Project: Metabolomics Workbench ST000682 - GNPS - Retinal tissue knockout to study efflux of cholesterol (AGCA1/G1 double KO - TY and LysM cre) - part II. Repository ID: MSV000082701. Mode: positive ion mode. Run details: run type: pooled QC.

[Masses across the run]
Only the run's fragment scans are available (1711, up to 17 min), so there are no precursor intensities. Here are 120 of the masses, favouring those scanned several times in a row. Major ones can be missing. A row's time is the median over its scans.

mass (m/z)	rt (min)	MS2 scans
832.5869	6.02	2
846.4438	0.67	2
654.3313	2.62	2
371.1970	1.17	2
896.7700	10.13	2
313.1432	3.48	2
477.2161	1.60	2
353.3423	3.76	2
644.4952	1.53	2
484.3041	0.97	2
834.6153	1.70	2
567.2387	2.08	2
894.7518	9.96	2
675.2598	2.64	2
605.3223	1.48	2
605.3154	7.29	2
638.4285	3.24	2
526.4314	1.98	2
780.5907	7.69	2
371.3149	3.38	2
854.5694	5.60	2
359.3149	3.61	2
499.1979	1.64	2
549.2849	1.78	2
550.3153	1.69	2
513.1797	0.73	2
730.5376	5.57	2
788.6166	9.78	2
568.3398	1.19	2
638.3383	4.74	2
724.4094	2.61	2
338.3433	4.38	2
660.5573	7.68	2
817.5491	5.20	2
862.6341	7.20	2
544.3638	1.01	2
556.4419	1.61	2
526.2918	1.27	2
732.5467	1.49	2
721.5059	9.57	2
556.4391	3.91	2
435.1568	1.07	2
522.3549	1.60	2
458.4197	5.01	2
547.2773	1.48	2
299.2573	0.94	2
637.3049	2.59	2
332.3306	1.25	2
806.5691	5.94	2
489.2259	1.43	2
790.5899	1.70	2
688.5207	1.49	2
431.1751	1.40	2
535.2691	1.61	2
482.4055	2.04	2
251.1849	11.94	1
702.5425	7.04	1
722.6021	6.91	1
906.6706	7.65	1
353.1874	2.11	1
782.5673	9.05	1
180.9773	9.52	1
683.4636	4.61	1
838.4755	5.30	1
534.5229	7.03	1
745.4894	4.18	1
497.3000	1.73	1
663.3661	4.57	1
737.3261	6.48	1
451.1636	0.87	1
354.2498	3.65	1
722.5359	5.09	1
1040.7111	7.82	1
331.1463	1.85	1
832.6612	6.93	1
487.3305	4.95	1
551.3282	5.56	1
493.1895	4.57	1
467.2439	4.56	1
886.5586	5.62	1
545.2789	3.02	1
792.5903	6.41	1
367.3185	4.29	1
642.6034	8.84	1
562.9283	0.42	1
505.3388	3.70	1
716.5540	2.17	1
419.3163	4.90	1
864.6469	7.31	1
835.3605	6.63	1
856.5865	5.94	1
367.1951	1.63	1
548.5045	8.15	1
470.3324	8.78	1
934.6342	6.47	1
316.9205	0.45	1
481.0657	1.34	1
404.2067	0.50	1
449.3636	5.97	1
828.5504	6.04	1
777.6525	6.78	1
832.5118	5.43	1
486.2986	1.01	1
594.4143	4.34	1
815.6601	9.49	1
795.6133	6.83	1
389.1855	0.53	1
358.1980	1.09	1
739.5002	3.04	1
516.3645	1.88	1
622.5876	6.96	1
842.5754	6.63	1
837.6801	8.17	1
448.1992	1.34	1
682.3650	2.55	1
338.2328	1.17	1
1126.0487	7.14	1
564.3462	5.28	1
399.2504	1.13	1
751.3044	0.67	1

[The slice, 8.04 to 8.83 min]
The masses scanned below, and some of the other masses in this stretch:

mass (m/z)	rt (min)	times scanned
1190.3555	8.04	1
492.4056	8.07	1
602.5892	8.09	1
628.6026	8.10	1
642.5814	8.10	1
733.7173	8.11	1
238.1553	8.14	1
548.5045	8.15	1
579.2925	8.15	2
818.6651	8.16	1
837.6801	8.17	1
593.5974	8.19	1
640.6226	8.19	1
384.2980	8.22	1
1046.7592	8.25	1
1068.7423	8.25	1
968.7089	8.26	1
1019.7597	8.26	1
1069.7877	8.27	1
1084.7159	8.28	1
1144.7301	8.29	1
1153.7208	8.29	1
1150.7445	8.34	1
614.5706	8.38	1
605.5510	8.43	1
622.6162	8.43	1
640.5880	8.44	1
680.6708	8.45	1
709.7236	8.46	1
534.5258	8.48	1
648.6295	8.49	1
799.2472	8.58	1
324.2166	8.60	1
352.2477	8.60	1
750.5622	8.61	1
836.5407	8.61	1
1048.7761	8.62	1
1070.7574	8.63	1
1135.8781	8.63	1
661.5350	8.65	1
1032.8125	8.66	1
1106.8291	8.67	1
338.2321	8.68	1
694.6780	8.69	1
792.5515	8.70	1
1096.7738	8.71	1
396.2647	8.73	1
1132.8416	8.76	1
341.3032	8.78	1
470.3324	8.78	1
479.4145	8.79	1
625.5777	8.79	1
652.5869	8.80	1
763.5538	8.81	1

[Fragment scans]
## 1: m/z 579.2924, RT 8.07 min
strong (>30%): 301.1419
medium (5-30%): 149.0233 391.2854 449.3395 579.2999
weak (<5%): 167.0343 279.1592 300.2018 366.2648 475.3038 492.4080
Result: The ion is C32H44NaO8+. Class: Benzene and substituted derivatives.
Fragment ions:
- 149.0233 = C8H5O3+
- 391.2854 = C24H39O4+
- 579.2999 = C32H44NaO8+ precursor

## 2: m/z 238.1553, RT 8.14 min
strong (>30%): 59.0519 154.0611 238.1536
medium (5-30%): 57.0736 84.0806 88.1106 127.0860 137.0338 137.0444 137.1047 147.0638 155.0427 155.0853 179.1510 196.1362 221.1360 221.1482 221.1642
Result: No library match. No formula scored well. By mass alone: 84.0806 C5H10N+. Possible markers: 84.0806 (lysine or pipecolate immonium).

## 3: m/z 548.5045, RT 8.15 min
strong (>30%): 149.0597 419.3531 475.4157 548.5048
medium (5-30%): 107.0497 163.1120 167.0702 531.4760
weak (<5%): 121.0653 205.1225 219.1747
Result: Likely Irganox 1076, CCCCCCCCCCCCCCCCCCOC(=O)CCc1cc(C(C)(C)C)c(O)c(C(C)(C)C)c1 or a close isomer (C35H62O3, [M+NH4]+). Class: Fatty Acyls.
Fragment ions:
- 107.0497 = C7H7O+
- 149.0597 = C9H9O2+
- 163.1120 = C11H15O+
- 167.0702 = C9H11O3+
- 419.3531 = C27H47O3+
- 475.4157 = C31H55O3+ (loss of C4H11N)
- 531.4760 = C35H63O3+ (loss of NH3)
- 548.5048 = C35H66NO3+ precursor

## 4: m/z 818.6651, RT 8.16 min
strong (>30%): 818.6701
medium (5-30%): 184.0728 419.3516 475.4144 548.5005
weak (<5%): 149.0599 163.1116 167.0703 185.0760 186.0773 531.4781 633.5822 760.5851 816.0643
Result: Level 3: PC 38:0 | C46H92NO8P | [M+H]+.
Fragment ions:
- 149.0599 = C9H9O2+
- 167.0703 = C9H11O3+
- 184.0728 = C5H15NO4P+
- 419.3516 = C27H47O3+
- 548.5005 = C35H66NO3+
- 633.5822 = C41H77O4+
- 760.5851 = C42H83NO8P+ (loss of C4H10)
- 818.6701 = C46H93NO8P+ precursor

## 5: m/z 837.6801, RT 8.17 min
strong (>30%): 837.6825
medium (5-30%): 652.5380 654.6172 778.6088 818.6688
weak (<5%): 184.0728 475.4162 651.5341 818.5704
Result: Likely formula C47H95N2O6P ([M+Na]+, ion C47H95N2NaO6P+).
Fragment ions:
- 652.5380 = C37H76NNaO4P+
- 778.6088 = C44H86NNaO6P+ (loss of C3H9N)
- 837.6825 = C47H95N2NaO6P+ precursor

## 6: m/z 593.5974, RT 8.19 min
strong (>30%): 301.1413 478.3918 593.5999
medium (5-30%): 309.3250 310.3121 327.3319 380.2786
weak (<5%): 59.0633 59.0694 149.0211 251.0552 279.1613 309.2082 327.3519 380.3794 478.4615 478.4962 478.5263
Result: Ion formula probably C38H77N2O2+. This scan alone may not settle the call. Much of the strong signal is not assigned to this ion.

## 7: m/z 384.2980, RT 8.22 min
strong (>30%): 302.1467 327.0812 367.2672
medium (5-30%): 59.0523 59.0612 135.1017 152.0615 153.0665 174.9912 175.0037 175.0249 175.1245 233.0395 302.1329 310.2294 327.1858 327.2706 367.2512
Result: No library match. No formula scored well. By mass alone: 135.1017 C6H15O3+, 59.0612 C2H7N2+.

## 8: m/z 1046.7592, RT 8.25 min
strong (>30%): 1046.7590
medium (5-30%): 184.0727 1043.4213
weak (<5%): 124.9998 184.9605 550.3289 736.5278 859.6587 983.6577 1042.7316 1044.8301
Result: Likely formula C64H104NO8P ([M+H]+, ion C64H105NO8P+).
Fragment ions:
- 124.9998 = C2H6O4P+
- 184.0727 = C5H15NO4P+
- 1046.7590 = C64H105NO8P+ precursor

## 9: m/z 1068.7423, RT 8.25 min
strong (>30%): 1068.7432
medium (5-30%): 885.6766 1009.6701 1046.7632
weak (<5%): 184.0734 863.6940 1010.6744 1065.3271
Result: Appears at about the same time as scan 8, and together they fit one molecule, C64H104NO8P, as [M+H]+ there and [M+Na]+ here. That would make the ion C64H104NNaO8P+.
Fragment ions:
- 1009.6701 = C61H95NaO8P+ (loss of C3H9N)
- 1068.7432 = C64H104NNaO8P+ precursor

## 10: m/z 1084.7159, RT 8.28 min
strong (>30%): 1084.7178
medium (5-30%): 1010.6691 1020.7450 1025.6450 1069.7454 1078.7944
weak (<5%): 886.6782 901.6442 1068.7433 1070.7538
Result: Comes out with scan 8, and together they fit one molecule, C64H104NO8P, as [M+H]+ there and [M+K]+ here. So this ion is probably C64H104KNO8P+.

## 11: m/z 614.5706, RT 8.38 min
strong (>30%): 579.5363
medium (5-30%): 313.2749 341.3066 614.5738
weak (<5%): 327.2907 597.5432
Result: Fragments are those of a diacylglycerol. Mass fits DG 16:0_18:0, C37H72O5, as [M+NH4]+. The spectrum gives chain length, not branching or attachment site.
Fragment ions:
- 313.2749 = C19H37O3+
- 327.2907 = C20H39O3+
- 341.3066 = C21H41O3+
- 579.5363 = C37H71O4+ (loss of H2O + NH3)
- 614.5738 = C37H76NO5+ precursor

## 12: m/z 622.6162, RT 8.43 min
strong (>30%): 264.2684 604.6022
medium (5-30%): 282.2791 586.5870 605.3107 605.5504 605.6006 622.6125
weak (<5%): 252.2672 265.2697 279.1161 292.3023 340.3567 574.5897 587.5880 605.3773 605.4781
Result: ceramide; Cer 18:1;O2/22:0; C40H79NO3; [M+H]+. Double-bond positions are not determined.
Fragment ions:
- 264.2684 = C18H34N+
- 282.2791 = C18H36NO+
- 604.6022 = C40H78NO2+ (loss of H2O)
- 622.6125 = C40H80NO3+ precursor

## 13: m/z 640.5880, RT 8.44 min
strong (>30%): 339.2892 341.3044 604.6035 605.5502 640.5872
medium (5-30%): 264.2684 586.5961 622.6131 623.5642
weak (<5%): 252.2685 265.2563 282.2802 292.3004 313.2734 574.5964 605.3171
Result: The ion is C39H78NO5+. Class: Glycerolipids.
Fragment ions:
- 264.2684 = C18H34N+
- 282.2802 = C18H36NO+
- 339.2892 = C21H39O3+
- 341.3044 = C21H41O3+
- 605.5502 = C39H73O4+ (loss of H2O + NH3)
- 623.5642 = C39H75O5+ (loss of NH3)
- 640.5872 = C39H78NO5+ precursor

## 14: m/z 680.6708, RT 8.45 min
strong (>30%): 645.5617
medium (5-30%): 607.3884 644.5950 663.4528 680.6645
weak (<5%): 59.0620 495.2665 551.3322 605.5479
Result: Reads as inorganic or metal-containing ion. This scan alone may not settle the call.

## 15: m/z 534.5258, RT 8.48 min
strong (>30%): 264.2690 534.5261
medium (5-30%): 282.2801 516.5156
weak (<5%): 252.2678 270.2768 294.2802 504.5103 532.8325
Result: The ion is C35H68NO2+.
Fragment ions:
- 252.2678 = C17H34N+
- 264.2690 = C18H34N+
- 282.2801 = C18H36NO+
- 294.2802 = C19H36NO+
- 516.5156 = C35H66NO+ (loss of H2O)
- 534.5261 = C35H68NO2+ precursor

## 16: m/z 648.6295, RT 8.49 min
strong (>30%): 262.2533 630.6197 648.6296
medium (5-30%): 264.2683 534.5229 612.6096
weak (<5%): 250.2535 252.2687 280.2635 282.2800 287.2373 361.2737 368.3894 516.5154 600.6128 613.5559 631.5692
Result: Likely formula C42H81NO3 ([M+H]+, ion C42H82NO3+). Class: Sphingolipids.
Fragment ions:
- 262.2533 = C18H32N+
- 264.2683 = C18H34N+
- 280.2635 = C18H34NO+
- 516.5154 = C35H66NO+
- 534.5229 = C35H68NO2+
- 612.6096 = C42H78NO+ (loss of 2 H2O)
- 630.6197 = C42H80NO2+ (loss of H2O)
- 648.6296 = C42H82NO3+ precursor

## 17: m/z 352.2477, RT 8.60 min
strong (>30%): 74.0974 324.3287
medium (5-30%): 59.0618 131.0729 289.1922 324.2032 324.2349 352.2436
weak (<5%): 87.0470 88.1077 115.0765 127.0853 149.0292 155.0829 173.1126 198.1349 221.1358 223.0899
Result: Ion formula probably C20H34NO4+. This scan alone may not settle the call.
Fragment ions:
- 74.0974 = C4H12N+

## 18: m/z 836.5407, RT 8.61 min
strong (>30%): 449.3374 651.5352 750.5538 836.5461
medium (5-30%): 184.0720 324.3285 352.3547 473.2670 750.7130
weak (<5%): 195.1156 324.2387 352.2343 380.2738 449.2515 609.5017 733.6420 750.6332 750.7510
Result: Fragments are those of a phosphatidylserine. Mass fits PS 40:6, C46H78NO10P, as [M+H]+.
Fragment ions:
- 324.3285 = C21H42NO+
- 352.2343 = C16H34NO7+
- 449.3374 = C24H50O5P+
- 473.2670 = C24H42O7P+
- 836.5461 = C46H79NO10P+ precursor

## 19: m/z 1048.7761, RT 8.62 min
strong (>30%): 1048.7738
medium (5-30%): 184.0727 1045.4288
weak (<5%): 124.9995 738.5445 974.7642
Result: Ion formula probably C64H107NO8P+.
Fragment ions:
- 184.0727 = C5H15NO4P+
- 1048.7738 = C64H107NO8P+ precursor

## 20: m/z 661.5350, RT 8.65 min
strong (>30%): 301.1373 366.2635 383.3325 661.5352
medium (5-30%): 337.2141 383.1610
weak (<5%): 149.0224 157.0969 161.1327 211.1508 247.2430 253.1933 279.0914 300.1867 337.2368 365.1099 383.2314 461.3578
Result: The ion is C39H74NaO6+. This scan alone may not settle the call.

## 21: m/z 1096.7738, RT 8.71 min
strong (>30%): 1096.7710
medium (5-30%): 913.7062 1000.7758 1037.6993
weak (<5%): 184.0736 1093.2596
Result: Ion formula probably C66H108NNaO8P+.
Fragment ions:
- 1037.6993 = C63H99NaO8P+ (loss of C3H9N)
- 1096.7710 = C66H108NNaO8P+ precursor

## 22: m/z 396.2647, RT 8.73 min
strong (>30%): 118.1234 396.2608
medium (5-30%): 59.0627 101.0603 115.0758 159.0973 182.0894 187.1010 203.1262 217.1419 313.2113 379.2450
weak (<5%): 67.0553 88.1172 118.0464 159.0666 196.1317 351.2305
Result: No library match. No formula scored well. By mass alone: 118.1234 C6H16NO+, 101.0603 C5H9O2+, 67.0553 C5H7+.

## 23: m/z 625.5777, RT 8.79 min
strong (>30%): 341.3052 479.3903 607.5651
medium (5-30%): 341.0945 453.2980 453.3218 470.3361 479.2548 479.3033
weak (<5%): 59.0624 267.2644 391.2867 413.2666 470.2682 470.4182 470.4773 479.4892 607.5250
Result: Ion formula probably C39H77O5+.
Fragment ions:
- 341.3052 = C21H41O3+
- 607.5651 = C39H75O4+ (loss of H2O)

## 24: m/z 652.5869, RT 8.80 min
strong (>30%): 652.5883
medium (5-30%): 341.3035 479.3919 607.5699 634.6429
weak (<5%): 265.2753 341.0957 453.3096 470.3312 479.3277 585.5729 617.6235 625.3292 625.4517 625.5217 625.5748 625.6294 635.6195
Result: Reads as inorganic or metal-containing ion. This scan alone may not settle the call.

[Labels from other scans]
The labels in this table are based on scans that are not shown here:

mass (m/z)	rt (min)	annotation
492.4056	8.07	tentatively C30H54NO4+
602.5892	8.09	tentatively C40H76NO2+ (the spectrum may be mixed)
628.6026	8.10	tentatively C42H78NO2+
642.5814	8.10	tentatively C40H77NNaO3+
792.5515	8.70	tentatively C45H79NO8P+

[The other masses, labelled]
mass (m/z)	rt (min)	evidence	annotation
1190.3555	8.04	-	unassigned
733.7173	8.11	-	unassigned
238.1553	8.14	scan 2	unassigned
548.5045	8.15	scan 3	likely Irganox 1076 or an isomer, C35H62O3 [M+NH4]+, usually a lab contaminant
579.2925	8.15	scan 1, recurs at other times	C32H44NaO8+ (perhaps background, or a peak's tail)
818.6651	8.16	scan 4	PC 38:0, C46H92NO8P [M+H]+
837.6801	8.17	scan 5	probably C47H95N2O6P [M+Na]+
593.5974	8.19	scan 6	tentatively C38H77N2O2+ (the spectrum may be mixed)
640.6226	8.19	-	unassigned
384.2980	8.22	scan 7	unassigned
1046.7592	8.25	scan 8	probably C64H104NO8P [M+H]+
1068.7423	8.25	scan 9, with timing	probably [M+Na]+ of the molecule that gives 1046.7592 (C64H104NO8P)
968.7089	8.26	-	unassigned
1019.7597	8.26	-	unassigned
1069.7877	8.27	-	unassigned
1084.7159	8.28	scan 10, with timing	probably [M+K]+ of the molecule that gives 1046.7592 (C64H104NO8P)
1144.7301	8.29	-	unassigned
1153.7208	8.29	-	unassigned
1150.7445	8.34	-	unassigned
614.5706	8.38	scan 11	DG 16:0_18:0, C37H72O5 [M+NH4]+
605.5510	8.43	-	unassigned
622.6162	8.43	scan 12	Cer 18:1;O2/22:0, C40H79NO3 [M+H]+
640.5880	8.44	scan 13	C39H78NO5+
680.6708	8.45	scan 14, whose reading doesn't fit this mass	unassigned
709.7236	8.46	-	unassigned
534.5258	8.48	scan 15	C35H68NO2+
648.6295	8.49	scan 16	probably C42H81NO3 [M+H]+
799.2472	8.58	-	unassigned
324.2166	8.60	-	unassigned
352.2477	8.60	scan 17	tentatively C20H34NO4+
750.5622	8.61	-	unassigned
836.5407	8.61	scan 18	PS 40:6, C46H78NO10P [M+H]+
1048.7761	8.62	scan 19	tentatively C64H107NO8P+
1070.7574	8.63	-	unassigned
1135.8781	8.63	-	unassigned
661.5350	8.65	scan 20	probably C39H74NaO6+
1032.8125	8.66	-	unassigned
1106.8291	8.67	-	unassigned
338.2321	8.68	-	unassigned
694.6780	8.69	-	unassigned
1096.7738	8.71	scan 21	tentatively C66H108NNaO8P+
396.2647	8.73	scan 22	unassigned
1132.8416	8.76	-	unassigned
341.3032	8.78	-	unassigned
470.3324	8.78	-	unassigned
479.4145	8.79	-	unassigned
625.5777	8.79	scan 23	tentatively C39H77O5+
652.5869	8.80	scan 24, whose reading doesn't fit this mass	unassigned
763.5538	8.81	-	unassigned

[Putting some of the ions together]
- At 8.25 min, 3 masses probably come from one molecule, C64H104NO8P: 1046.7592 [M+H]+, 1068.7423 [M+Na]+ and 1084.7159 [M+K]+.